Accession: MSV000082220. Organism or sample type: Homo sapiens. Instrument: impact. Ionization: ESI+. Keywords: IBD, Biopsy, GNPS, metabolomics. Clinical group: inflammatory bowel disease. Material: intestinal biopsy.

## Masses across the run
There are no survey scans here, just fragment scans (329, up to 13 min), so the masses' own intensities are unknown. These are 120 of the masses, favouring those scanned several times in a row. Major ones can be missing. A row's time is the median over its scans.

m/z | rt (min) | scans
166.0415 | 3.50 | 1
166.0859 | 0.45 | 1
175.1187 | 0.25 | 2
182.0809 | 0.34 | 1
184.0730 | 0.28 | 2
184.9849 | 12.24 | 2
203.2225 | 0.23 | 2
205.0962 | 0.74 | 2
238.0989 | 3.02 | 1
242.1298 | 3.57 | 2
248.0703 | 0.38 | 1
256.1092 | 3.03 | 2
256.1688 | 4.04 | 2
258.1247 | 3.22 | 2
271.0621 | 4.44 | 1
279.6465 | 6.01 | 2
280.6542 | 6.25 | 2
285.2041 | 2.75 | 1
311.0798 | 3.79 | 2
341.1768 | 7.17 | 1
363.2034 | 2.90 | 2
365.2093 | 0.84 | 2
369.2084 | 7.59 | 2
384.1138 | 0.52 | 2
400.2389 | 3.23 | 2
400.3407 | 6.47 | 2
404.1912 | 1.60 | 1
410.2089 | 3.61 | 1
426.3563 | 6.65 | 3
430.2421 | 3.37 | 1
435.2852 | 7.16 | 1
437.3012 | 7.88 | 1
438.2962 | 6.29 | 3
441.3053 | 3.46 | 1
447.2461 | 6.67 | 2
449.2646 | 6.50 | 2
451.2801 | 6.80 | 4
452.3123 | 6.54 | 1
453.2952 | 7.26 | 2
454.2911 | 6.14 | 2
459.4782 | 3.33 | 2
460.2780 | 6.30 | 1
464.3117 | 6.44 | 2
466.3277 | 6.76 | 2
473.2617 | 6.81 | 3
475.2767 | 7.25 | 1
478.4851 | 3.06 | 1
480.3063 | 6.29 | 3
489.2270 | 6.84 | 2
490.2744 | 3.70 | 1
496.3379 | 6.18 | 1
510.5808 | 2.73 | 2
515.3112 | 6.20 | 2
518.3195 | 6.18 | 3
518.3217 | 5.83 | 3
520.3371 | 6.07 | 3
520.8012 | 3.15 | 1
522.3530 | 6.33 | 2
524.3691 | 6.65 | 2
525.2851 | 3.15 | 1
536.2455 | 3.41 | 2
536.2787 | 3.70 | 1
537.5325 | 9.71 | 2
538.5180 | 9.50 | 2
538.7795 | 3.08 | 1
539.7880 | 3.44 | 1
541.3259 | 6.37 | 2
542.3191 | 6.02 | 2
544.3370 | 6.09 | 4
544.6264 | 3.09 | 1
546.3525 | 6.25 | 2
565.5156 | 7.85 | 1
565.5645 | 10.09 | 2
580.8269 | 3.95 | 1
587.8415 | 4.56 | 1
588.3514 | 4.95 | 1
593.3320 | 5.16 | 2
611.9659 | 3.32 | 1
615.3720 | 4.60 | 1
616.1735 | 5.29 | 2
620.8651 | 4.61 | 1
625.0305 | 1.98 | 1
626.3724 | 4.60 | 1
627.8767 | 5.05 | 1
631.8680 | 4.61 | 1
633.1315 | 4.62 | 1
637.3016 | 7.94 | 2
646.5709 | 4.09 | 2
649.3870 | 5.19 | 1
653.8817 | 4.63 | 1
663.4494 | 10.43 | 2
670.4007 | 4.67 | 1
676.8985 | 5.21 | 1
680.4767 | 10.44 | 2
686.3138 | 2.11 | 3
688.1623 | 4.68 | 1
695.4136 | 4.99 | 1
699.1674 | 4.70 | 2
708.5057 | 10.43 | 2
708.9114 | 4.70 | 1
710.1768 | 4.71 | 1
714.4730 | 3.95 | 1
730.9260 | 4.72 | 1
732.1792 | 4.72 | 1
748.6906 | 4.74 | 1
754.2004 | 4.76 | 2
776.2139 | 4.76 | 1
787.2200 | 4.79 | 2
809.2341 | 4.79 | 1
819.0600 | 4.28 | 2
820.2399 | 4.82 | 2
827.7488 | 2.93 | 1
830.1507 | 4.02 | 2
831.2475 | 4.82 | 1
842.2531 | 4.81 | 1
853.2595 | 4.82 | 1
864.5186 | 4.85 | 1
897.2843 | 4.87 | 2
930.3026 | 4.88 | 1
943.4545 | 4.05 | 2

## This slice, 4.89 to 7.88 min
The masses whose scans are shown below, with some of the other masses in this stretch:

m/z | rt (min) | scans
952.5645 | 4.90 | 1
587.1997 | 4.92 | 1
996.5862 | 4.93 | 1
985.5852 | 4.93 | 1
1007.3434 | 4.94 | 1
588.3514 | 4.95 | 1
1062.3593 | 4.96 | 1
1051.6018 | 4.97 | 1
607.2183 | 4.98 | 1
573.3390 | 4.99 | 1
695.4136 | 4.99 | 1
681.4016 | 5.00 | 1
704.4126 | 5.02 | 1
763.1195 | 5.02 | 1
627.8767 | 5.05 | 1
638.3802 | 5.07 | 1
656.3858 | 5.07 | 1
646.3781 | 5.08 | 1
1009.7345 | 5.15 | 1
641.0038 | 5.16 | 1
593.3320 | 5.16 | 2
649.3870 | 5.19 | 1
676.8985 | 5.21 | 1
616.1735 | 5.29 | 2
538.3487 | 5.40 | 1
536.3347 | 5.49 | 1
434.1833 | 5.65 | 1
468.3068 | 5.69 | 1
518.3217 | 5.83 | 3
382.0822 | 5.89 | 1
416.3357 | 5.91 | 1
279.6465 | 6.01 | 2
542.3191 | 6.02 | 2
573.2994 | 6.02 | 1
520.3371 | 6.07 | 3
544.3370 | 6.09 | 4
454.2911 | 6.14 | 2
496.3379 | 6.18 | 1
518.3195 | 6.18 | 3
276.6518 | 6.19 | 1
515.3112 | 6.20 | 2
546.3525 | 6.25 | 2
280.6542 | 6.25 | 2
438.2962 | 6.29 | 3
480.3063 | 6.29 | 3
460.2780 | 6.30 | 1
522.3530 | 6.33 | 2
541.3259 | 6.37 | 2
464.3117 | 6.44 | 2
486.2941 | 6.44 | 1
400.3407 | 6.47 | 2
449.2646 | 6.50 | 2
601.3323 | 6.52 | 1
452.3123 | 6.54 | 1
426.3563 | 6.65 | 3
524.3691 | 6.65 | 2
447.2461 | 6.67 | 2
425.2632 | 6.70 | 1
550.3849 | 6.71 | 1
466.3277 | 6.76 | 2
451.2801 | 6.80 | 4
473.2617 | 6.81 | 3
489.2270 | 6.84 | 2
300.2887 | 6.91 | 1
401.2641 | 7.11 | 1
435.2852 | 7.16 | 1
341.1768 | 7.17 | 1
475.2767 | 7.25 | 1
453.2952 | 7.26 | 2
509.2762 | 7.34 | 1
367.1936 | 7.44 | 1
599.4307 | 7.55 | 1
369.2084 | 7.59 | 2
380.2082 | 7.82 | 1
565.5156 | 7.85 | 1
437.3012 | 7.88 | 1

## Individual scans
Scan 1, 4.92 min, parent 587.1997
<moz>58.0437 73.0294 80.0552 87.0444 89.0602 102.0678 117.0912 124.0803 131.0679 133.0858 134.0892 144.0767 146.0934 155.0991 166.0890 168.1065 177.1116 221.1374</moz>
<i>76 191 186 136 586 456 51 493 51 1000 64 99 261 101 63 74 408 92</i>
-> Low-mass fragments fit 133.0858 C6H13O3+, 117.0912 C6H13O2+, 89.0602 C4H9O2+, 87.0444 C4H7O2+.

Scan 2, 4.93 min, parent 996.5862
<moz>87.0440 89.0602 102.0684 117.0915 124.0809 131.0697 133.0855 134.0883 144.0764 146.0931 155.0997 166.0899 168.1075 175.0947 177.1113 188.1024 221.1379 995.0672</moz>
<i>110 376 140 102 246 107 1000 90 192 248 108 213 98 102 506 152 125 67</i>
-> Low-mass fragments fit 144.0764 C5H10N3O2+, 133.0855 C6H13O3+, 117.0915 C6H13O2+, 89.0602 C4H9O2+, 87.0440 C4H7O2+.

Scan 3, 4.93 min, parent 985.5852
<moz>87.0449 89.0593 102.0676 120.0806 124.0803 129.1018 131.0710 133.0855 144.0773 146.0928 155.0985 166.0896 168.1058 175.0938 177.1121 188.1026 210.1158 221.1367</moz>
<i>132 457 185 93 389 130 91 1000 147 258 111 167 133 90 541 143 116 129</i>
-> Low-mass fragments fit 133.0855 C6H13O3+, 129.1018 C6H13N2O+, 120.0806 C8H10N+, 89.0593 C4H9O2+.

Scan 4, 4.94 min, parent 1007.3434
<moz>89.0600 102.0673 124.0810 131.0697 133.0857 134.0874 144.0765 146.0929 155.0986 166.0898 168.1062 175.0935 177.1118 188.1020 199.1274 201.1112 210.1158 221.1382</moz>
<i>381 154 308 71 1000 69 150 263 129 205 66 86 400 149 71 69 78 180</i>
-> Low-mass fragments fit 144.0765 C5H10N3O2+, 133.0857 C6H13O3+, 89.0600 C4H9O2+.

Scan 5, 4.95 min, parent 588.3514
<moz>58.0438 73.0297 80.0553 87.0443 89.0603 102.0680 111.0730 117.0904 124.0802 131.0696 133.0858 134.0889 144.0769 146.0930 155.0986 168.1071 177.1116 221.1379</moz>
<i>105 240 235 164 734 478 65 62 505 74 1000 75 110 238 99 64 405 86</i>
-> Low-mass fragments fit 133.0858 C6H13O3+, 87.0443 C4H7O2+.

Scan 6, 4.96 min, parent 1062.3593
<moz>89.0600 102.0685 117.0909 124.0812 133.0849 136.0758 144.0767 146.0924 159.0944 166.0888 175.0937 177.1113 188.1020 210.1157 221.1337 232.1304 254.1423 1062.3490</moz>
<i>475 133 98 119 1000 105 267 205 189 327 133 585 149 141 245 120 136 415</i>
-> Low-mass fragments fit 136.0758 C8H10NO+, 117.0909 C6H13O2+, 89.0600 C4H9O2+.

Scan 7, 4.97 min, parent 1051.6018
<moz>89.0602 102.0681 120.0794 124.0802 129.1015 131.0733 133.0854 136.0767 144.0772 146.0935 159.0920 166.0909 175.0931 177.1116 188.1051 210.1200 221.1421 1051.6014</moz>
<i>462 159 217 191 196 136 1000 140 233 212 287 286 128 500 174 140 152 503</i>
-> Low-mass fragments fit 159.0920 C10H11N2+, 89.0602 C4H9O2+.

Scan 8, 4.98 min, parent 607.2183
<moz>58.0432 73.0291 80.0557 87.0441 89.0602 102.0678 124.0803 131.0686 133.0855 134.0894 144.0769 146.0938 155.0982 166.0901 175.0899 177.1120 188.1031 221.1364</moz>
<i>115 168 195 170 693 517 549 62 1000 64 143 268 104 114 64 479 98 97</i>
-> Low-mass fragments fit 133.0855 C6H13O3+, 89.0602 C4H9O2+, 87.0441 C4H7O2+.

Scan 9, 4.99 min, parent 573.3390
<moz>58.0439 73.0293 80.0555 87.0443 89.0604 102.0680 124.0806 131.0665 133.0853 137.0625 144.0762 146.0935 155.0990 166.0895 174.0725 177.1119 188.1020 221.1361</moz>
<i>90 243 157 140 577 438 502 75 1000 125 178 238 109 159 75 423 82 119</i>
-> Low-mass fragments fit 144.0762 C5H10N3O2+, 87.0443 C4H7O2+.

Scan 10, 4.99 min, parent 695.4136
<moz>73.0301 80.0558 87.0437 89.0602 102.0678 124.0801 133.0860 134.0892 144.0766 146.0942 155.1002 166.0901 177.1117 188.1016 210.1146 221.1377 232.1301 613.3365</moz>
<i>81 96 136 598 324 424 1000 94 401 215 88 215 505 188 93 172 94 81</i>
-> Low-mass fragments fit 144.0766 C5H10N3O2+, 133.0860 C6H13O3+, 89.0602 C4H9O2+, 87.0437 C4H7O2+.

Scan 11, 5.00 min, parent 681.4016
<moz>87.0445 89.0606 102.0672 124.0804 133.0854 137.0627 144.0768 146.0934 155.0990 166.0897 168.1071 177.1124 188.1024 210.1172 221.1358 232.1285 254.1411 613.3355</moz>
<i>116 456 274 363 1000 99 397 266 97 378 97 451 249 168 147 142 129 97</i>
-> Low-mass fragments fit 87.0445 C4H7O2+.

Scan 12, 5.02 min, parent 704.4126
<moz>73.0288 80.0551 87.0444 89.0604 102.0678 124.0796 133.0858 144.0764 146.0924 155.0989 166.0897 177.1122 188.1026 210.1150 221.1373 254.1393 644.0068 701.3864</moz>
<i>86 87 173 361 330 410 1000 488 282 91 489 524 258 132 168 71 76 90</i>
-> Low-mass fragments fit 144.0764 C5H10N3O2+, 133.0858 C6H13O3+, 87.0444 C4H7O2+, 73.0288 C3H5O2+.

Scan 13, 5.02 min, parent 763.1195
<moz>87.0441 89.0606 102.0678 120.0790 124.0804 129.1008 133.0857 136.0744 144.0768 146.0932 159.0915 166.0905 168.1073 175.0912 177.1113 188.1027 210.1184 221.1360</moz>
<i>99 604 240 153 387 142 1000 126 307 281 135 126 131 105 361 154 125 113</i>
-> Low-mass fragments fit 159.0915 C10H11N2+, 133.0857 C6H13O3+, 87.0441 C4H7O2+.

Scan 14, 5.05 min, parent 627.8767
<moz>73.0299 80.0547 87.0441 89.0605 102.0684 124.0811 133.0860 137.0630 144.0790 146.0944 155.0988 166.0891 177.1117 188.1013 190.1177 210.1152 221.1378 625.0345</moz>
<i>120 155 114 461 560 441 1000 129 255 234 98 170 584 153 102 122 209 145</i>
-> Low-mass fragments fit 133.0860 C6H13O3+, 87.0441 C4H7O2+.

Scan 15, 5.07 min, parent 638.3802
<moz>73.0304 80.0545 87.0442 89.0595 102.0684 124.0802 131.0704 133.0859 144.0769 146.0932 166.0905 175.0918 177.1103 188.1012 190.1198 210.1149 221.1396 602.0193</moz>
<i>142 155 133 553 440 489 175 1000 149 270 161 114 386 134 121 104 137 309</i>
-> Low-mass fragments fit 133.0859 C6H13O3+, 131.0704 C6H11O3+, 89.0595 C4H9O2+, 87.0442 C4H7O2+.

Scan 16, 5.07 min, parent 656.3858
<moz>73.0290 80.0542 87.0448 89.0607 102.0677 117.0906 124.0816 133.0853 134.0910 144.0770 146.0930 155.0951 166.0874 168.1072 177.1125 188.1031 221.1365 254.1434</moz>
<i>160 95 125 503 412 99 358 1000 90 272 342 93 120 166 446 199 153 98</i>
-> Low-mass fragments fit 117.0906 C6H13O2+, 73.0290 C3H5O2+.

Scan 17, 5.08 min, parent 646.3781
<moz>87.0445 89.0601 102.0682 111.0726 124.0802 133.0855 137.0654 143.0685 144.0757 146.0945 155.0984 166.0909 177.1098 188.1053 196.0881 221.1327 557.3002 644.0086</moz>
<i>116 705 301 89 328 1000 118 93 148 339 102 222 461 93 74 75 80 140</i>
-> Low-mass fragments fit 144.0757 C5H10N3O2+, 133.0855 C6H13O3+, 89.0601 C4H9O2+, 87.0445 C4H7O2+.

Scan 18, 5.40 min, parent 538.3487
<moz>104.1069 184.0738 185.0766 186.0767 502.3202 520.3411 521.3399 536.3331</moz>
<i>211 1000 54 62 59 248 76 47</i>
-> Ion C26H53NO8P+, likely [M+H]+ of C26H52NO8P; structure open.
Peak assignments:
104.1069 C5H14NO+
184.0738 C5H15NO4P+
520.3411 C26H51NO7P+ (loss of H2O)

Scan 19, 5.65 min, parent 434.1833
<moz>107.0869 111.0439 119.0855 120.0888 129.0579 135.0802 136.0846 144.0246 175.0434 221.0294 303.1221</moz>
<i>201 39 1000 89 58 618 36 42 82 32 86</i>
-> Low-mass fragments fit 135.0802 C9H11O+, 119.0855 C9H11+.

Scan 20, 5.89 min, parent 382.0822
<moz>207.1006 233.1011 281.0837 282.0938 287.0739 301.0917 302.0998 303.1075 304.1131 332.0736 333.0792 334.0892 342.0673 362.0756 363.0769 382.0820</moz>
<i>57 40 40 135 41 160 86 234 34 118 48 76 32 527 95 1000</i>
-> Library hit: celecoxib; C17H14F3N3O2S; [M+H]+; Cc1ccc(-c2cc(C(F)(F)F)nn2-c2ccc(S(N)(=O)=O)cc2)cc1.
Peak assignments:
207.1006 C10H13N3O2+•
301.0917 C17H13F2NO2+•
362.0756 C17H14F2N3O2S+ (loss of HF)
382.0820 C17H15F3N3O2S+ (precursor)

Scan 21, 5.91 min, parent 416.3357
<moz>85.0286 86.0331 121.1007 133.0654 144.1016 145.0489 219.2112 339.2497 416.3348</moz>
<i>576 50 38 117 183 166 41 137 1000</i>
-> acylcarnitine; CAR 16:0;O; C23H45NO5; [M+H]+.
Peak assignments:
85.0286 C4H5O2+
121.1007 C9H13+
133.0654 C9H9O+
144.1016 C7H14NO2+
145.0489 C6H9O4+
219.2112 C16H27+
416.3348 C23H46NO5+ (precursor)

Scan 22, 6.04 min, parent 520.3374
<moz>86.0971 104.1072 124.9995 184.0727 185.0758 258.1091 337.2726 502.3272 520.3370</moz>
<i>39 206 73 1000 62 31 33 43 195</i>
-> lysophosphatidylcholine; LPC 18:2; C26H50NO7P; [M+H]+.
Peak assignments:
104.1072 C5H14NO+
124.9995 C2H6O4P+
184.0727 C5H15NO4P+
502.3272 C26H49NO6P+ (loss of H2O)
520.3370 C26H51NO7P+ (precursor)

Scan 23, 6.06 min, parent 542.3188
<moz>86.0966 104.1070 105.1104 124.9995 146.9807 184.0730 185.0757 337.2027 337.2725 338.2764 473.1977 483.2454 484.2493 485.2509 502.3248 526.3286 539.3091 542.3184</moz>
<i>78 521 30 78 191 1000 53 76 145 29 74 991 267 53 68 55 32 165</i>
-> Comes out with scan 22, and the two masses fit one molecule, C26H50NO7P, as [M+H]+ there and [M+Na]+ here. So this ion is probably C26H50NNaO7P+.
Peak assignments:
86.0966 C5H12N+
104.1070 C5H14NO+
146.9807 C2H5NaO4P+
337.2725 C21H37O3+
483.2454 C23H41NaO7P+ (loss of C3H9N)
542.3184 C26H50NNaO7P+ (precursor)

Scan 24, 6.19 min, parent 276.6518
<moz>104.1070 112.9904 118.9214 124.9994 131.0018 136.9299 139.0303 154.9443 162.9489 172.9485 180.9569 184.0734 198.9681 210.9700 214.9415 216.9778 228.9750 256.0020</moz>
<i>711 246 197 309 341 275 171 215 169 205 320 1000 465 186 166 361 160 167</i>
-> Not annotated.

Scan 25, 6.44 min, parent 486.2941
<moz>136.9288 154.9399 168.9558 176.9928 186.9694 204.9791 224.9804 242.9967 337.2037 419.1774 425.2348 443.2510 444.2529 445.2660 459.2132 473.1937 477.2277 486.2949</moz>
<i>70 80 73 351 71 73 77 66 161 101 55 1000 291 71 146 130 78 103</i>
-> The ion is C23H46NNaO6P+.
Peak assignments:
176.9928 C3H7NaO5P+
443.2510 C21H41NaO6P+ (loss of C2H5N)
445.2660 C21H43NaO6P+ (loss of C2H3N)
486.2949 C23H46NNaO6P+ (precursor)

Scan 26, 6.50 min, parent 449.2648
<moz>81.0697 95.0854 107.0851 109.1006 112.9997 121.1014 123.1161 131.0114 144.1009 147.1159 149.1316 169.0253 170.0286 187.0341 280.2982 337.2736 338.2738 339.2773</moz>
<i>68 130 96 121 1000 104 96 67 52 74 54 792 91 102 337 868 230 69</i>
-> Ion C22H42O7P+, likely [M+H]+ of C22H41O7P; structure open. Class: Glycerophospholipids.
Peak assignments:
81.0697 C6H9+
95.0854 C7H11+
107.0851 C8H11+
109.1006 C8H13+
112.9997 CH6O4P+
121.1014 C9H13+
123.1161 C9H15+
147.1159 C11H15+
149.1316 C11H17+
169.0253 C4H10O5P+
337.2736 C21H37O3+
Ranked candidates for C22H41O7P [M+H]+:
CCCCCC=CCC=CCCCCCCCC(=O)OCC(O)COP(=O)(O)OC (48%)
CCCCCC=CCC=CCCCCCCCC(=O)OC(CO)COP(=O)(O)OC (in silico) (5%)
not listed (47%)

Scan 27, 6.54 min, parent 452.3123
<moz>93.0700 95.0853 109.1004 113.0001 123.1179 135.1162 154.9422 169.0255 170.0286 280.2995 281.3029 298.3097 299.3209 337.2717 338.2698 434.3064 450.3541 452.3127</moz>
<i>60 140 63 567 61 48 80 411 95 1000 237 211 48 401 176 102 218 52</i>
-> Ion C22H47NO6P+, likely [M+H]+ of C22H46NO6P; structure open.
Peak assignments:
93.0700 C7H9+
95.0853 C7H11+
109.1004 C8H13+
113.0001 CH6O4P+
135.1162 C10H15+
169.0255 C4H10O5P+
280.2995 C19H38N+
298.3097 C19H40NO+
337.2717 C21H37O3+
338.2698 C20H36NO3+
452.3127 C22H47NO6P+ (precursor)

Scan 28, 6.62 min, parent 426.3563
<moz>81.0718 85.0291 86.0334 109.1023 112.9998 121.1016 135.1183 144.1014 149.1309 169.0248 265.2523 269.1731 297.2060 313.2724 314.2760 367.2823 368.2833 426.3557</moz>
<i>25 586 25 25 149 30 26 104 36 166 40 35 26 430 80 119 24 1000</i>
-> Lipid: CAR 18:1 (C25H47NO4, [M+H]+).
Peak assignments:
85.0291 C4H5O2+
121.1016 C9H13+
144.1014 C7H14NO2+
265.2523 C18H33O+
269.1731 C15H25O4+
297.2060 C17H29O4+
313.2724 C19H37O3+
367.2823 C22H39O4+ (loss of C3H9N)
426.3557 C25H48NO4+ (precursor)

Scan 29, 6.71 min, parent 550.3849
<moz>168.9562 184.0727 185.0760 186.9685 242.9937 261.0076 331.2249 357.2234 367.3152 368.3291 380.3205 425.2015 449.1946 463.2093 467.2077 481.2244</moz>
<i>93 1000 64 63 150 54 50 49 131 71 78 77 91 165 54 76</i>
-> Ion C28H57NO7P+, likely [M+H]+ of C28H56NO7P; structure open.
Peak assignments:
184.0727 C5H15NO4P+
368.3291 C26H42N+

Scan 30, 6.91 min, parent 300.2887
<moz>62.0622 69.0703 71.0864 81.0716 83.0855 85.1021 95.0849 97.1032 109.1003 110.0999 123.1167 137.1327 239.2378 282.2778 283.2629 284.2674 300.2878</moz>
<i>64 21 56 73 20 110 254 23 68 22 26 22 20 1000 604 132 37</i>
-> C18H37NO2, [M+H]+: Palmitoylethanolamide or an isomer (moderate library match). OCCNC(=O)CCCCCCCCCCCCCCC The spectrum does not place double bonds or branches.
Peak assignments:
282.2778 C18H36NO+ (loss of H2O)
283.2629 C18H35O2+ (loss of NH3)
300.2878 C18H38NO2+ (precursor)

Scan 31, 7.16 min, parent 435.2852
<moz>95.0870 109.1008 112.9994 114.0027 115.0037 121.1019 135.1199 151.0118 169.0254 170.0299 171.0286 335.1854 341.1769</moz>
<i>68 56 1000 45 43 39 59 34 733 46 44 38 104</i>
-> Ion C22H44O6P+, likely [M+H]+ of C22H43O6P; structure open.
Peak assignments:
109.1008 C8H13+
112.9994 CH6O4P+
169.0254 C4H10O5P+
Ranked candidates for C22H43O6P [M+H]+:
CCCCCCCCC=CCCCCCCC=COCC(O)COP(=O)(O)OC (in silico) (15%)
not listed (85%)

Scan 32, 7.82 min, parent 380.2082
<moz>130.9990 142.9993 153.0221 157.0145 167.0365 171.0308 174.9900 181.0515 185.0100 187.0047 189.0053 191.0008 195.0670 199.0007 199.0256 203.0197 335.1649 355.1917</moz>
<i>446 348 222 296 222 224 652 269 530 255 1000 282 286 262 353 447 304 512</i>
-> Likely metal adduct ion.

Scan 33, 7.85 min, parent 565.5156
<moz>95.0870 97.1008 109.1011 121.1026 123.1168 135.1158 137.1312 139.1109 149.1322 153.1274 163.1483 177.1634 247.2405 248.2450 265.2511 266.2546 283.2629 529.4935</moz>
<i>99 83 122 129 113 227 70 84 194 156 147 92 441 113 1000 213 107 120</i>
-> The ion is C36H69O4+. Class: Fatty Acyls.
Peak assignments:
97.1008 C7H13+
109.1011 C8H13+
123.1168 C9H15+
135.1158 C10H15+
139.1109 C9H15O+
149.1322 C11H17+
153.1274 C10H17O+
163.1483 C12H19+
177.1634 C13H21+
247.2405 C18H31+
265.2511 C18H33O+
283.2629 C18H35O2+

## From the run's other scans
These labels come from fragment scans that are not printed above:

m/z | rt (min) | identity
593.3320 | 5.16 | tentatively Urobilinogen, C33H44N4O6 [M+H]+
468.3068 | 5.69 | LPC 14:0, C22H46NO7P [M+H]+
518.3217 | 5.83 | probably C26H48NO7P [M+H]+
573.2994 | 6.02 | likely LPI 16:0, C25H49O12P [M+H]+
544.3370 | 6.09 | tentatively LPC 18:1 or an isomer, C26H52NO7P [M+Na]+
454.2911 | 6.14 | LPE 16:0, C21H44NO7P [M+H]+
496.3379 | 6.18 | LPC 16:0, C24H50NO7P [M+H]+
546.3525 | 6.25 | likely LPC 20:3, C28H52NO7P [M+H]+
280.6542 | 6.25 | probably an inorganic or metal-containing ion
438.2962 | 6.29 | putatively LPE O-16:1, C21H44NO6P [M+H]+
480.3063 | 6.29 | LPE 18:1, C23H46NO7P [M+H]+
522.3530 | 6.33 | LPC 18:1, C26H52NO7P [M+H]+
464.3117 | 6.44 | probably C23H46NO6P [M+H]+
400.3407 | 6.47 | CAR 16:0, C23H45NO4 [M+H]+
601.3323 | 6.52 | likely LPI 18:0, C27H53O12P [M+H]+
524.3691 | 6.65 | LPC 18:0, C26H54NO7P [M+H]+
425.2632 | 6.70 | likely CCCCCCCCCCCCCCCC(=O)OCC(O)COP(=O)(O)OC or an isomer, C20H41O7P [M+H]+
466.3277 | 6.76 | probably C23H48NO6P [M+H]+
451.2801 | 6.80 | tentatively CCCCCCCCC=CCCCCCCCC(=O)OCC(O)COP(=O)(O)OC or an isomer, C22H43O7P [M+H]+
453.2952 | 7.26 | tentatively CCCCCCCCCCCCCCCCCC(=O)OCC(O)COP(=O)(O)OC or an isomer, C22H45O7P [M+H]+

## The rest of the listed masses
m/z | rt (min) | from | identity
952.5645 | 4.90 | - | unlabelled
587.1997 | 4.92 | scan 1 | unlabelled
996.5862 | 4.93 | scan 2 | unlabelled
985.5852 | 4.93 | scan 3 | unlabelled
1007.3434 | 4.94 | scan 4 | unlabelled
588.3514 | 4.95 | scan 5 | unlabelled
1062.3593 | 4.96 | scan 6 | unlabelled
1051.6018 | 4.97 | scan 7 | unlabelled
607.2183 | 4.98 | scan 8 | unlabelled
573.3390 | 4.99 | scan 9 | unlabelled
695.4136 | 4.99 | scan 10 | unlabelled
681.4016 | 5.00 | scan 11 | unlabelled
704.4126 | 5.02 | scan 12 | unlabelled
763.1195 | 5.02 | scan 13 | unlabelled
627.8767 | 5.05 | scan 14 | unlabelled
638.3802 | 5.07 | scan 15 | unlabelled
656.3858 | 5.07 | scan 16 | unlabelled
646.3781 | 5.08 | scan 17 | unlabelled
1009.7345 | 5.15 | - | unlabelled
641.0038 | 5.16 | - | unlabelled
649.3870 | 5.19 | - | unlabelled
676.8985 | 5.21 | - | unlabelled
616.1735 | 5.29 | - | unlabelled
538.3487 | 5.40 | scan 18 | probably C26H52NO8P [M+H]+
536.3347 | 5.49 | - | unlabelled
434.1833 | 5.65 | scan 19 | unlabelled
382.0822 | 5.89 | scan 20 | putatively celecoxib, C17H14F3N3O2S [M+H]+
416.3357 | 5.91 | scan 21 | CAR 16:0;O, C23H45NO5 [M+H]+
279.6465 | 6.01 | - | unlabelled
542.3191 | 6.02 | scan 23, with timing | probably [M+Na]+ of the molecule that gives 520.3371 (LPC 18:2)
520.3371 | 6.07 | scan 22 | LPC 18:2, C26H50NO7P [M+H]+
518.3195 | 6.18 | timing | probably [M+Na]+ of the molecule that gives 496.3379 (LPC 16:0)
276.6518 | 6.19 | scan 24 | unlabelled
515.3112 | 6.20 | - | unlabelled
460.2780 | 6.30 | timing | probably [M+Na]+ of the molecule that gives 438.2962 (putatively LPE O-16:1)
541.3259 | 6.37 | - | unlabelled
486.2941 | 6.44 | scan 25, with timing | probably [M+Na]+ of the molecule that gives 464.3117 (C23H46NO6P)
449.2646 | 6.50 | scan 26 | probably C22H41O7P [M+H]+
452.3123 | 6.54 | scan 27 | probably C22H46NO6P [M+H]+
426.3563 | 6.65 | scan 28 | CAR 18:1, C25H47NO4 [M+H]+
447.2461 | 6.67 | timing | probably [M+Na]+ of the molecule that gives 425.2632 (likely CCCCCCCCCCCCCCCC(=O)OCC(O)COP(=O)(O)OC or an isomer)
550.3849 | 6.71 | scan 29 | probably C28H56NO7P [M+H]+
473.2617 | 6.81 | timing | probably [M+Na]+ of the molecule that gives 451.2801 (tentatively CCCCCCCCC=CCCCCCCCC(=O)OCC(O)COP(=O)(O)OC or an isomer)
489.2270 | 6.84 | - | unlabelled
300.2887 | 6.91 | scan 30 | tentatively Palmitoylethanolamide or an isomer, C18H37NO2 [M+H]+
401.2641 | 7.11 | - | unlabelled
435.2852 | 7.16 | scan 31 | probably C22H43O6P [M+H]+
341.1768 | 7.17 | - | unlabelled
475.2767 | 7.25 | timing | probably [M+Na]+ of the molecule that gives 453.2952 (tentatively CCCCCCCCCCCCCCCCCC(=O)OCC(O)COP(=O)(O)OC or an isomer)
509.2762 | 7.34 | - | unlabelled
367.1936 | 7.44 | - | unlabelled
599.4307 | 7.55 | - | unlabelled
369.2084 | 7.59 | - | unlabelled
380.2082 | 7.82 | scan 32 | probably a metal adduct ion
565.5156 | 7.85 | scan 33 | C36H69O4+
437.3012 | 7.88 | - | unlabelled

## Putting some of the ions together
- At 6.07 min, 2 masses probably come from one molecule, LPC 18:2 (C26H50NO7P): 520.3371 [M+H]+ and 542.3191 [M+Na]+.
- At 6.18 min, 2 masses probably come from one molecule, LPC 16:0 (C24H50NO7P): 496.3379 [M+H]+ and 518.3195 [M+Na]+.
- At 6.29 min, 2 masses probably come from one molecule, putatively LPE O-16:1 (C21H44NO6P): 438.2962 [M+H]+ and 460.2780 [M+Na]+.
- At 6.44 min, 2 masses probably come from one molecule, C23H46NO6P: 464.3117 [M+H]+ and 486.2941 [M+Na]+.
- At 6.70 min, 2 masses probably come from one molecule, likely CCCCCCCCCCCCCCCC(=O)OCC(O)COP(=O)(O)OC or an isomer (C20H41O7P): 425.2632 [M+H]+ and 447.2461 [M+Na]+.
- At 6.80 min, 2 masses probably come from one molecule, tentatively CCCCCCCCC=CCCCCCCCC(=O)OCC(O)COP(=O)(O)OC or an isomer (C22H43O7P): 451.2801 [M+H]+ and 473.2617 [M+Na]+.
- At 7.26 min, 2 masses probably come from one molecule, tentatively CCCCCCCCCCCCCCCCCC(=O)OCC(O)COP(=O)(O)OC or an isomer (C22H45O7P): 453.2952 [M+H]+ and 475.2767 [M+Na]+.